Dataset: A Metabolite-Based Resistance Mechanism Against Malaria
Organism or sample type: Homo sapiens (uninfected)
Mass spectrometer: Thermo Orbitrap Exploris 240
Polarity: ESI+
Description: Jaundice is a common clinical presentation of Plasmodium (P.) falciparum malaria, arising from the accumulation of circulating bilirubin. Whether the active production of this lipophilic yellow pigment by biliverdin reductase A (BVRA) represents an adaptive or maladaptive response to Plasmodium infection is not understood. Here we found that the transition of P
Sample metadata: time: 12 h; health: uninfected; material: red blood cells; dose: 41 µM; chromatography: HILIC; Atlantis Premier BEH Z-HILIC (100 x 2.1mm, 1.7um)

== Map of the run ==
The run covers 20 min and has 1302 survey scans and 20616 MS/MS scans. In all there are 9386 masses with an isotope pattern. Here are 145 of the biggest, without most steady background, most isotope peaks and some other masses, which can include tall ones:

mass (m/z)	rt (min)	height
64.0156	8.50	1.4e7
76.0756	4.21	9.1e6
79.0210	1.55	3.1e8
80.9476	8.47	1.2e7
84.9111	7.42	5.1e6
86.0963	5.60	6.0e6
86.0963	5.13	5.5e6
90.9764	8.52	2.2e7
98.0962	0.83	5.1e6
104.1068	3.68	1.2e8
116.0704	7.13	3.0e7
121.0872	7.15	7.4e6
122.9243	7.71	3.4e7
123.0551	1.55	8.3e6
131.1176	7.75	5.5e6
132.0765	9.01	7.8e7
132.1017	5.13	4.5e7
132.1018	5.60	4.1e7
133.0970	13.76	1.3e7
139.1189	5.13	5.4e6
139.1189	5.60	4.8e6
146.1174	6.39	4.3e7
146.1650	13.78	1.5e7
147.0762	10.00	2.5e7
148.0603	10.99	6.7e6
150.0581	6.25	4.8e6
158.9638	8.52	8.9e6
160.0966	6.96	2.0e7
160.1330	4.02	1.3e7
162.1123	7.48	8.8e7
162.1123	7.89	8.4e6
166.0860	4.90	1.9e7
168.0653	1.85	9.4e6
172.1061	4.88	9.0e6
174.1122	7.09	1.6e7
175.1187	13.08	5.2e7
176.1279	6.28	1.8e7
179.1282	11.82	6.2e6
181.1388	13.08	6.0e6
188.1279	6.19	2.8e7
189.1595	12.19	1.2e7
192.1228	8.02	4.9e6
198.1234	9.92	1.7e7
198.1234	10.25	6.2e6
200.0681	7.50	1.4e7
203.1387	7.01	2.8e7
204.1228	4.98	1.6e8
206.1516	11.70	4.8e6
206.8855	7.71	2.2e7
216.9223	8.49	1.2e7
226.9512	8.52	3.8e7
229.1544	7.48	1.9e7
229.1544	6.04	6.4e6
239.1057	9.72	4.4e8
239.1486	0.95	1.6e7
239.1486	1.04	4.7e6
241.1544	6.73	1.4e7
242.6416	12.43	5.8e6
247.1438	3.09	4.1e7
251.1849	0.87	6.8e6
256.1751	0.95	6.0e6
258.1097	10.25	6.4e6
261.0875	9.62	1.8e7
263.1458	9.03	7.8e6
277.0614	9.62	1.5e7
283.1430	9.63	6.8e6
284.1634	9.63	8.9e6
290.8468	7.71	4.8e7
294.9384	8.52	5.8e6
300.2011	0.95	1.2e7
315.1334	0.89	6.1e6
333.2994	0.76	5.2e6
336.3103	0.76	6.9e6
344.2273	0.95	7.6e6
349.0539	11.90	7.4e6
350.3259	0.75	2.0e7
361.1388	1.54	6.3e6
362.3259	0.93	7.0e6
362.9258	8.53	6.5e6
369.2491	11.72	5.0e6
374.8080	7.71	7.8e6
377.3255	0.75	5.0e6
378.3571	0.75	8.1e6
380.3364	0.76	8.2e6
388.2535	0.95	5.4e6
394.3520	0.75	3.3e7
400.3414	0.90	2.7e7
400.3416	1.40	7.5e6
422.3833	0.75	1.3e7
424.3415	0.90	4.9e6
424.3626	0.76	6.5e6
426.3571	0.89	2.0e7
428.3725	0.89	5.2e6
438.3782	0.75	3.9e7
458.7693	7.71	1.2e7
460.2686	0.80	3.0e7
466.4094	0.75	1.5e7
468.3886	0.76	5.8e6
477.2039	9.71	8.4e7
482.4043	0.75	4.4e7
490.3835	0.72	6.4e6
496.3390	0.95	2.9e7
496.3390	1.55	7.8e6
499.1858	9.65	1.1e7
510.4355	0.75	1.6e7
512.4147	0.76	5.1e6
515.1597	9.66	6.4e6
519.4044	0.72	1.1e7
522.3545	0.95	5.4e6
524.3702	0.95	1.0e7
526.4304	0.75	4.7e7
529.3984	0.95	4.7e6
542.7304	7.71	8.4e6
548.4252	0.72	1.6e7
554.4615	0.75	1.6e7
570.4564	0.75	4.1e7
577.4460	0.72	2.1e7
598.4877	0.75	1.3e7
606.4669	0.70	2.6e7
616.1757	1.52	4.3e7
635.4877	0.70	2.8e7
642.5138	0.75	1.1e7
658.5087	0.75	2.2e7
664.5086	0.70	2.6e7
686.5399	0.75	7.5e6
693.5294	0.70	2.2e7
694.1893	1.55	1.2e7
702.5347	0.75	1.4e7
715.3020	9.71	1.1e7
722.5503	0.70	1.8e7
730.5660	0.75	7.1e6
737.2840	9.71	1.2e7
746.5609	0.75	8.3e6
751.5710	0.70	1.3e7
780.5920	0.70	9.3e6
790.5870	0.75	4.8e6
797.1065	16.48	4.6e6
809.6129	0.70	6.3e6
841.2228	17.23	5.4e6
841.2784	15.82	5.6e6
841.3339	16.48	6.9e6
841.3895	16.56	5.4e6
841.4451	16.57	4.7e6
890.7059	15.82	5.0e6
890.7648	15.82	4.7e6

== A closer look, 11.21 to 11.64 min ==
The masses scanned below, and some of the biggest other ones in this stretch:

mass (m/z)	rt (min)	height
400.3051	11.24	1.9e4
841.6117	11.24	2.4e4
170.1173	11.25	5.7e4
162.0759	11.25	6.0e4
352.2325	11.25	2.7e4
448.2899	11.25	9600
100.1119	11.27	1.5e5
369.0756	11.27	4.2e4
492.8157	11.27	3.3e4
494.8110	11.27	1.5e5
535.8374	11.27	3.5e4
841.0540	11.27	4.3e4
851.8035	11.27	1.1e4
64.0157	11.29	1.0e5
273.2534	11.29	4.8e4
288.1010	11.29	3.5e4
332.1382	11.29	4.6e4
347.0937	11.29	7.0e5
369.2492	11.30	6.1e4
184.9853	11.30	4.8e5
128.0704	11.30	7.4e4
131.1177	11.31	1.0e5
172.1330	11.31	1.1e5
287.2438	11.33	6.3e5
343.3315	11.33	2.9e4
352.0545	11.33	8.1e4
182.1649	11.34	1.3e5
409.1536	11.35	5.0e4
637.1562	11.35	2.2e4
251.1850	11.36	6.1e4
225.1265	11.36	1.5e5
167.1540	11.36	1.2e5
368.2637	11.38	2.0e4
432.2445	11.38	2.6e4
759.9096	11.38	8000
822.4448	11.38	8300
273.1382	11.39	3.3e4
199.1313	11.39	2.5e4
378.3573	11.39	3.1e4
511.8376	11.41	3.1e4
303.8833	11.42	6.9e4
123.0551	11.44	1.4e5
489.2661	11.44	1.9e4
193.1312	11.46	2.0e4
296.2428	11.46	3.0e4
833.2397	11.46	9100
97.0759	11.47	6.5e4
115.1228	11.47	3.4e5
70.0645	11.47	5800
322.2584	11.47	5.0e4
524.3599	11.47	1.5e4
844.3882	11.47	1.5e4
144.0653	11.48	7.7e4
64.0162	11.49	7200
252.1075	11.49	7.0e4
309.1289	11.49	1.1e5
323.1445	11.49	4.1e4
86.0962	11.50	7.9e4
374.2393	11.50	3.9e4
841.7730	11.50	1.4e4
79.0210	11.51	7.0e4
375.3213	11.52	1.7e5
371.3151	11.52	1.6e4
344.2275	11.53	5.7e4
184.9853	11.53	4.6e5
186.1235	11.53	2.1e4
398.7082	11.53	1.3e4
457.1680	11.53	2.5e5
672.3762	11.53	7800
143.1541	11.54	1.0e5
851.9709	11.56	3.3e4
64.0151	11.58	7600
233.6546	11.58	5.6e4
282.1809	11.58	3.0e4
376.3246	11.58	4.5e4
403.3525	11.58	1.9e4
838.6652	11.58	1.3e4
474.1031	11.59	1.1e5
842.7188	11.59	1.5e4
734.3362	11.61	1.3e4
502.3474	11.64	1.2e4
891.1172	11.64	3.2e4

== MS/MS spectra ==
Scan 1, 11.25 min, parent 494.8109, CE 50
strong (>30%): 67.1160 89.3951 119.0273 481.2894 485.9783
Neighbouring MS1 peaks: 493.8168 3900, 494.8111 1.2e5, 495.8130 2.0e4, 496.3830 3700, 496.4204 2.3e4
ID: Likely inorganic or metal-containing ion. A better scan would help confirm this. Confidence 0.78.

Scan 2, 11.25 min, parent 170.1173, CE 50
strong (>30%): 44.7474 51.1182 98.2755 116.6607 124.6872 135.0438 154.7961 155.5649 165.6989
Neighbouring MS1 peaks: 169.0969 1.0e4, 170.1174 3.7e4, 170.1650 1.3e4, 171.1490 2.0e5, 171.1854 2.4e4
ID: The ion is C9H16NO2+. A better scan would help confirm this. Much of the strong signal is not assigned to this ion.

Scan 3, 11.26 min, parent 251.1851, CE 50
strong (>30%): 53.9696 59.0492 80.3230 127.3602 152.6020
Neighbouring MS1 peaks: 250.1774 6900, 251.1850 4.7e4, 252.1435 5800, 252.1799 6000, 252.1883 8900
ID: The ion is C12H27O5+. A better scan would help confirm this. Much of the strong signal is not assigned to this ion.

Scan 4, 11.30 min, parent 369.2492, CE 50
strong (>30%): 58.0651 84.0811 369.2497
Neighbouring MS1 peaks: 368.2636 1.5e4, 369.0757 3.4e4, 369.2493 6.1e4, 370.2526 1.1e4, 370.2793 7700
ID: Ion formula probably C18H33N4O4+. A better scan would help confirm this. Confidence 0.76.
Peak assignments: m/z 58.0651 C3H8N+; m/z 84.0811 C5H10N+; m/z 369.2497 precursor

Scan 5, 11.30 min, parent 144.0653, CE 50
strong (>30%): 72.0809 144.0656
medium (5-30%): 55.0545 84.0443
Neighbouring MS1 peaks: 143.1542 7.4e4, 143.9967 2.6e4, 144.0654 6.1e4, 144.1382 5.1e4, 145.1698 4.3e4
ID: Ion C6H10NO3+, likely [M+H]+ of C6H9NO3; structure open. Confidence 0.85. The spectrum may be mixed.
Possible structures for C6H9NO3 [M+H]+ (probability): Trimethadione, CN1C(=O)OC(C)(C)C1=O 35%; 3-amino-3,4-dimethyloxolane-2,5-dione, CC1C(=O)OC(=O)C1(C)N 5%; not listed 60%
Peak assignments: m/z 55.0545 C4H7+; m/z 72.0809 C4H10N+; m/z 84.0443 C4H6NO+; m/z 144.0656 precursor

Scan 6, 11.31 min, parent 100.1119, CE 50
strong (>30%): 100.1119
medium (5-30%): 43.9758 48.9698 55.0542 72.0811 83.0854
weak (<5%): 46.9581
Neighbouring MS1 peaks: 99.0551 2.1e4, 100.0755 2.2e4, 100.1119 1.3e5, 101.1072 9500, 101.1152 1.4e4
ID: Ion C6H14N+, likely [M+H]+ of C6H13N; structure open. Confidence 0.84.
Possible structures for C6H13N [M+H]+ (probability): Cyclohexylamine, NC1CCCCC1 12%; 2,2,3,3-tetramethylaziridine, CC1(C)NC1(C)C 4%; not listed 84%
Peak assignments: m/z 55.0542 C4H7+; m/z 72.0811 C4H10N+; m/z 83.0854 C6H11+; m/z 100.1119 precursor

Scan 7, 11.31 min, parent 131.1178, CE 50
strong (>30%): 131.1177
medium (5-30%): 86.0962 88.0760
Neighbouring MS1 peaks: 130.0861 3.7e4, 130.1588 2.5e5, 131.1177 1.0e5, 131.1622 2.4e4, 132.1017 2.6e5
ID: Ion C6H15N2O+, likely [M+H]+ of C6H14N2O; structure open. A better scan would help confirm this. Confidence 0.73.
Peak assignments: m/z 86.0962 C5H12N+; m/z 88.0760 C4H10NO+; m/z 131.1177 precursor

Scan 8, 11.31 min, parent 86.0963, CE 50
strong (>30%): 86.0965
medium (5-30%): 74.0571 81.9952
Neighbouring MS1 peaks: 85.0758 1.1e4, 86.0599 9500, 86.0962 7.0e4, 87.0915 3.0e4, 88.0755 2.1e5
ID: The ion is C5H12N+. Possibly formed in the source.

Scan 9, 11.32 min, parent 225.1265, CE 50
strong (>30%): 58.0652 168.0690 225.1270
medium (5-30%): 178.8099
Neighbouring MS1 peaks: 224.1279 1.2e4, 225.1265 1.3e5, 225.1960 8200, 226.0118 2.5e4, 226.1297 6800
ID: Ion C8H21N2O3S+, likely [M+H]+ of C8H20N2O3S; structure open. Confidence 0.72.
Peak assignments: m/z 58.0652 C3H8N+; m/z 168.0690 C5H14NO3S+; m/z 225.1270 precursor

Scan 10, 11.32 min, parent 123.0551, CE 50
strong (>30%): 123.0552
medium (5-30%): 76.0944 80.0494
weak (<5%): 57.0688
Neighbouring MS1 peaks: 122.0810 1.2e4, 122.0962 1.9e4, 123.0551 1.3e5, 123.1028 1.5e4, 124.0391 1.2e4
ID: Ion C6H7N2O+, likely [M+H]+ of C6H6N2O; structure open. Confidence 0.85.
Possible structures for C6H6N2O [M+H]+ (probability): Nicotinamide, NC(=O)c1cccnc1 43%; Isonicotinamide, NC(=O)c1ccncc1 9%; 4H-pyrrolo[1,2-e][1,2,5]oxadiazine, C1=NOc2cccn2C1 6%; not listed 42%
Peak assignments: m/z 80.0494 C5H6N+; m/z 123.0552 precursor

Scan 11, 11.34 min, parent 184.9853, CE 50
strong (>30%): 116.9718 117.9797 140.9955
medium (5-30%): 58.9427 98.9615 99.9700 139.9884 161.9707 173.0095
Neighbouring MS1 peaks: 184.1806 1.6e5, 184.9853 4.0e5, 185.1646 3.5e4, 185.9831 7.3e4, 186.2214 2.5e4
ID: Likely inorganic or metal-containing ion. Confidence 0.80.

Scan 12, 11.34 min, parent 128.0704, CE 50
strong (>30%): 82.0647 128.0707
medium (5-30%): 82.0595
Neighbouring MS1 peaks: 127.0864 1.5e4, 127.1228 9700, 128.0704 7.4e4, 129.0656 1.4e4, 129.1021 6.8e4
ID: The ion is C6H10NO2+. A better scan would help confirm this. Confidence 0.97.
Possible structures for C6H9NO2 [M+H]+ (probability): 2,3,4,5-tetrahydropyridine-2-carboxylic acid, O=C(O)C1CCCC=N1 14%; 4-methyl-2,3-dihydro-1H-pyrrole-2-carboxylic acid, CC1=CNC(C(=O)O)C1 7%; 4-Methylene-proline, C=C1CNC(C(=O)O)C1 7%; not listed 72%
Peak assignments: m/z 82.0647 C5H8N+; m/z 128.0707 precursor

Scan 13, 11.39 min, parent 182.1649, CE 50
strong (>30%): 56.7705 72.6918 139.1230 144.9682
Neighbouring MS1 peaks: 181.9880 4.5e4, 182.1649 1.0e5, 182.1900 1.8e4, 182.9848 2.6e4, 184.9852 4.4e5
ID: The ion is C10H20N3+. A better scan would help confirm this.

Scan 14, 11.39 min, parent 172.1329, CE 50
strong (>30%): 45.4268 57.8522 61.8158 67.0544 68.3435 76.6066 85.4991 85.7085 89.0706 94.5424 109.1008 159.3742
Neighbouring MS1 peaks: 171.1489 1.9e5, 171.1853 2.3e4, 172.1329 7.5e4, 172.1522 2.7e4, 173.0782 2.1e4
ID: The ion is C9H18NO2+. Much of the strong signal is not assigned to this ion.

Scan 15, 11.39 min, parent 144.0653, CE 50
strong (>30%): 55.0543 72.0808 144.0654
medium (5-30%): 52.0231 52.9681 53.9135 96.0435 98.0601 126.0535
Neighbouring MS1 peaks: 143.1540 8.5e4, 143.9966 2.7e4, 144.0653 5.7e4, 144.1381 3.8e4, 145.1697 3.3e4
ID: The ion is C6H10NO3+. A better scan would help confirm this. Confidence 0.97. The spectrum may be mixed.
Possible structures for C6H9NO3 [M+H]+ (probability): 5,6-dimethylmorpholine-2,3-dione, CC1NC(=O)C(=O)OC1C 14%; Trimethadione, CN1C(=O)OC(C)(C)C1=O 7%; 6-hydroxy-2,3,3a,4,6,6a-hexahydrofuro[3,2-b]pyrrol-5-one, O=C1NC2CCOC2C1O 4%; not listed 75%
Peak assignments: m/z 55.0543 C4H7+; m/z 72.0808 C4H10N+; m/z 96.0435 C5H6NO+; m/z 98.0601 C5H8NO+; m/z 144.0654 precursor

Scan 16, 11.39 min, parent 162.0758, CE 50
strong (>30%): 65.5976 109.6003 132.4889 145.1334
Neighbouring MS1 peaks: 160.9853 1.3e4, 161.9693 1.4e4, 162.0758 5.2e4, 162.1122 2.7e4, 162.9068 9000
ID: The ion is C6H12NO4+. A better scan would help confirm this. Much of the strong signal is not assigned to this ion.

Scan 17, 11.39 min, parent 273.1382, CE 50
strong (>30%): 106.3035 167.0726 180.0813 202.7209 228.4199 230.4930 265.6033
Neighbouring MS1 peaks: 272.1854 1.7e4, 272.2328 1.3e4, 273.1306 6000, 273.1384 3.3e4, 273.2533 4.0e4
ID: Ion C19H17N2+, likely [M+H]+ of C19H16N2; structure open. Much of the strong signal is not assigned to this ion. The spectrum may be mixed.

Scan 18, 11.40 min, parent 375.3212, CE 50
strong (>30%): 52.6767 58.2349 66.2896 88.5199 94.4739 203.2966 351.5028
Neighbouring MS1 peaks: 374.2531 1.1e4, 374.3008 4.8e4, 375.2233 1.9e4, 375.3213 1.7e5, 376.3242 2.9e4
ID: Ion formula probably C20H43N2O4+. A better scan would help confirm this. Much of the strong signal is not assigned to this ion.

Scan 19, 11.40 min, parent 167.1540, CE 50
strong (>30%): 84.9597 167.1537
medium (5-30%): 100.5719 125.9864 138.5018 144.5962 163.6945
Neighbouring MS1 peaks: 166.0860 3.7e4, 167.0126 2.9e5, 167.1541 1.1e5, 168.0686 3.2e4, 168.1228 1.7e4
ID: Likely inorganic or metal-containing ion. A better scan would help confirm this. Confidence 0.78. The spectrum may be mixed.

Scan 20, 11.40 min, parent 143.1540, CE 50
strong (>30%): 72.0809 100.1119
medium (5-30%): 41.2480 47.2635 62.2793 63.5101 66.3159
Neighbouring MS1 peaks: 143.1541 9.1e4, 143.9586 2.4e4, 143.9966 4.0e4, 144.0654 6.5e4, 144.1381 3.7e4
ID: The ion is C8H19N2+. Confidence 1.00.
Peak assignments: m/z 72.0809 C4H10N+; m/z 100.1119 C6H14N+

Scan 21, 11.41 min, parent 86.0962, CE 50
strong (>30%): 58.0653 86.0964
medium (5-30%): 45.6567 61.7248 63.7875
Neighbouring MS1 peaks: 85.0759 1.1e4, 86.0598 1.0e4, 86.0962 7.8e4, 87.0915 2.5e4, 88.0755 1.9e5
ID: The ion is C5H12N+. A better scan would help confirm this.

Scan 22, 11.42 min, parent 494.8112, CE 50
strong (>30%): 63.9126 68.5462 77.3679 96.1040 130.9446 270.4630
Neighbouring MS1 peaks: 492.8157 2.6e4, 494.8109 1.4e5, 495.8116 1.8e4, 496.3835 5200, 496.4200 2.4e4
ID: Likely inorganic or metal-containing ion. A better scan would help confirm this. Confidence 0.78.

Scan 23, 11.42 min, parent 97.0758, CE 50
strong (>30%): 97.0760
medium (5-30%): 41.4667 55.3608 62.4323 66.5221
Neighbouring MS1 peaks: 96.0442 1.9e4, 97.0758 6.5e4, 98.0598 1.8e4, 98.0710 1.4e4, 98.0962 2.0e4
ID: The ion is C5H9N2+. A better scan would help confirm this.

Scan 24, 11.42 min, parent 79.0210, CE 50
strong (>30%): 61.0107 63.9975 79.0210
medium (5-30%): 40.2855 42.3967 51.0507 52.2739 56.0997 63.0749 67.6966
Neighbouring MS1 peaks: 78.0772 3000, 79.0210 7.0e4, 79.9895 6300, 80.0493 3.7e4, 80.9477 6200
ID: [M+H]+ of C2H6OS; a weak lead is Dimethyl sulfoxide, C[S+](C)[O-] or something close to it.

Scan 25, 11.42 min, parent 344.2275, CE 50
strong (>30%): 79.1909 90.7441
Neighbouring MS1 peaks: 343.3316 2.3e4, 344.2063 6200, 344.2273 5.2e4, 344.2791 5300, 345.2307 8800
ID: Ion formula probably C14H34NO8+. A better scan would help confirm this. Much of the strong signal is not assigned to this ion.

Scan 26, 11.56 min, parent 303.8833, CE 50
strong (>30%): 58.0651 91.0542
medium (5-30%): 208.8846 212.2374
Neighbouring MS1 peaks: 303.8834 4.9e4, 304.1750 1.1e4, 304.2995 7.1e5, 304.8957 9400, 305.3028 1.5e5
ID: Low-mass fragments fit 91.0542 C7H7+, 58.0651 C3H8N+. No formula scored well. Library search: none. The spectrum may be mixed.

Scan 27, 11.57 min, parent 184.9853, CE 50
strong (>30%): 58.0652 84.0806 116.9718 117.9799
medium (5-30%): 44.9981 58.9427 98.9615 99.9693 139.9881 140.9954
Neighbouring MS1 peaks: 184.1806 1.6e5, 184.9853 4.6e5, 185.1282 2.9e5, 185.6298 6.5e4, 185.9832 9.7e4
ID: Likely inorganic or metal-containing ion. Confidence 0.80.

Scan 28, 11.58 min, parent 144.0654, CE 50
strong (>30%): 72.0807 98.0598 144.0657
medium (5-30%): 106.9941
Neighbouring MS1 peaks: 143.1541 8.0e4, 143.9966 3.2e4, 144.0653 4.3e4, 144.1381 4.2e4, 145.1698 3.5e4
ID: Ion C6H10NO3+, likely [M+H]+ of C6H9NO3; structure open. Confidence 0.86. The spectrum may be mixed.
Possible structures for C6H9NO3 [M+H]+ (probability): Trimethadione, CN1C(=O)OC(C)(C)C1=O 38%; not listed 62%
Peak assignments: m/z 72.0807 C4H10N+; m/z 98.0598 C5H8NO+; m/z 144.0657 precursor

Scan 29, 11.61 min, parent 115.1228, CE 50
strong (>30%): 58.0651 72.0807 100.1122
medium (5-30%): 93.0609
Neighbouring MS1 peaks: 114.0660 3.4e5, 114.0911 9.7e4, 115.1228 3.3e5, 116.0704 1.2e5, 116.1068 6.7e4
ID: The ion is C6H15N2+.

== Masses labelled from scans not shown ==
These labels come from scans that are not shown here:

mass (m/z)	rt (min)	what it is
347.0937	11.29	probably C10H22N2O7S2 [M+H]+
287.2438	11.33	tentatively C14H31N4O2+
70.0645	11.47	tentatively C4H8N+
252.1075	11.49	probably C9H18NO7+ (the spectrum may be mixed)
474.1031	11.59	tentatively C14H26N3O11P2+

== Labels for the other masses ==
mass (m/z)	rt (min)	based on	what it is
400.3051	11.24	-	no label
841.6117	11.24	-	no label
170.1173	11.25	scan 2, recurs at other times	probably C9H16NO2+ (the spectrum may be mixed) (perhaps background, or a peak's tail)
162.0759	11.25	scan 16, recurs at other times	probably C6H12NO4+ (the spectrum may be mixed) (perhaps background, or a peak's tail)
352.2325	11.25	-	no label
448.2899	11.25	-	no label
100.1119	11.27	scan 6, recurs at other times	probably C6H13N [M+H]+ (perhaps background, or a peak's tail)
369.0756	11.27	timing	probably [M+Na]+ of the molecule that gives 347.0937 (C10H22N2O7S2)
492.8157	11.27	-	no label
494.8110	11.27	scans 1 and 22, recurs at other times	probably an inorganic or metal-containing ion (perhaps background, or a peak's tail)
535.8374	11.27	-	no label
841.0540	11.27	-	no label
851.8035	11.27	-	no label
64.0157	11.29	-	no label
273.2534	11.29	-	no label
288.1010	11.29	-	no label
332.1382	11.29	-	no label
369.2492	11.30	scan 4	tentatively C18H33N4O4+
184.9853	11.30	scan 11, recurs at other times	probably an inorganic or metal-containing ion (perhaps background, or a peak's tail)
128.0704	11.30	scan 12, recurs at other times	probably C6H10NO2+ (perhaps background, or a peak's tail)
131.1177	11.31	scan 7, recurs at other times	probably C6H14N2O [M+H]+ (perhaps background, or a peak's tail)
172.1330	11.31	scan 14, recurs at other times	probably C9H18NO2+ (the spectrum may be mixed) (perhaps background, or a peak's tail)
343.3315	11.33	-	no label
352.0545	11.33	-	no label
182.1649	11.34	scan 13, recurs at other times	probably C10H20N3+ (perhaps background, or a peak's tail)
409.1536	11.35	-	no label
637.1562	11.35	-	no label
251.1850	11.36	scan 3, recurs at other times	probably C12H27O5+ (the spectrum may be mixed) (perhaps background, or a peak's tail)
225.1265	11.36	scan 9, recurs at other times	probably C8H20N2O3S [M+H]+ (perhaps background, or a peak's tail)
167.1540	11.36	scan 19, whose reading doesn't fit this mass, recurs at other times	no label (perhaps background, or a peak's tail)
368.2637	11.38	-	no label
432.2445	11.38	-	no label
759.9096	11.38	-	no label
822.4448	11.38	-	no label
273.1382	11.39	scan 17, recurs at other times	probably C19H16N2 [M+H]+ (the spectrum may be mixed) (perhaps background, or a peak's tail)
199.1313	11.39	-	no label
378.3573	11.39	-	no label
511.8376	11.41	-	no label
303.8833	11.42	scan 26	no label
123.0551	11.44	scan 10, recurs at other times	probably C6H6N2O [M+H]+ (perhaps background, or a peak's tail)
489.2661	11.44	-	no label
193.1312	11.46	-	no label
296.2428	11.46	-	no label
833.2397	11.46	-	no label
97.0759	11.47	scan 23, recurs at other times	probably C5H9N2+ (perhaps background, or a peak's tail)
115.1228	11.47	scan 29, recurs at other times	probably C6H15N2+ (perhaps background, or a peak's tail)
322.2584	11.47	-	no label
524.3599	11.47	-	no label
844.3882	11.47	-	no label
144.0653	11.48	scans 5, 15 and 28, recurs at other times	probably C6H9NO3 [M+H]+ (the spectrum may be mixed) (perhaps background, or a peak's tail)
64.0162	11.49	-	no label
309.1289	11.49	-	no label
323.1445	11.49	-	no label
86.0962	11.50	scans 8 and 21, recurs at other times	probably C5H12N+ (perhaps background, or a peak's tail)
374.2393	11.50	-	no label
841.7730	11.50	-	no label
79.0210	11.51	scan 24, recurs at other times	tentatively Dimethyl sulfoxide or an isomer, C2H6OS [M+H]+, usually a lab contaminant (perhaps background, or a peak's tail)
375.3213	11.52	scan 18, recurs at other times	tentatively C20H43N2O4+ (the spectrum may be mixed) (perhaps background, or a peak's tail)
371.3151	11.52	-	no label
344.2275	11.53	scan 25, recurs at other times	tentatively C14H34NO8+ (the spectrum may be mixed) (perhaps background, or a peak's tail)
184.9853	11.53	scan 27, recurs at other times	probably an inorganic or metal-containing ion (perhaps background, or a peak's tail)
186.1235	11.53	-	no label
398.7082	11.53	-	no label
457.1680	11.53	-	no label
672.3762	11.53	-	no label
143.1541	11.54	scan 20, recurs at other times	C8H19N2+ (perhaps background, or a peak's tail)
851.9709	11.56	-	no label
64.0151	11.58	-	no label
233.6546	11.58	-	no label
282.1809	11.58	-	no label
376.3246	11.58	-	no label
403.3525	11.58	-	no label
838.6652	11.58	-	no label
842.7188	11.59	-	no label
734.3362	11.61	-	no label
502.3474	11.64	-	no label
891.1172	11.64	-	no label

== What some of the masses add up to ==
- At 11.29 min, 2 masses probably come from one molecule, C10H22N2O7S2: 347.0937 [M+H]+ and 369.0756 [M+Na]+.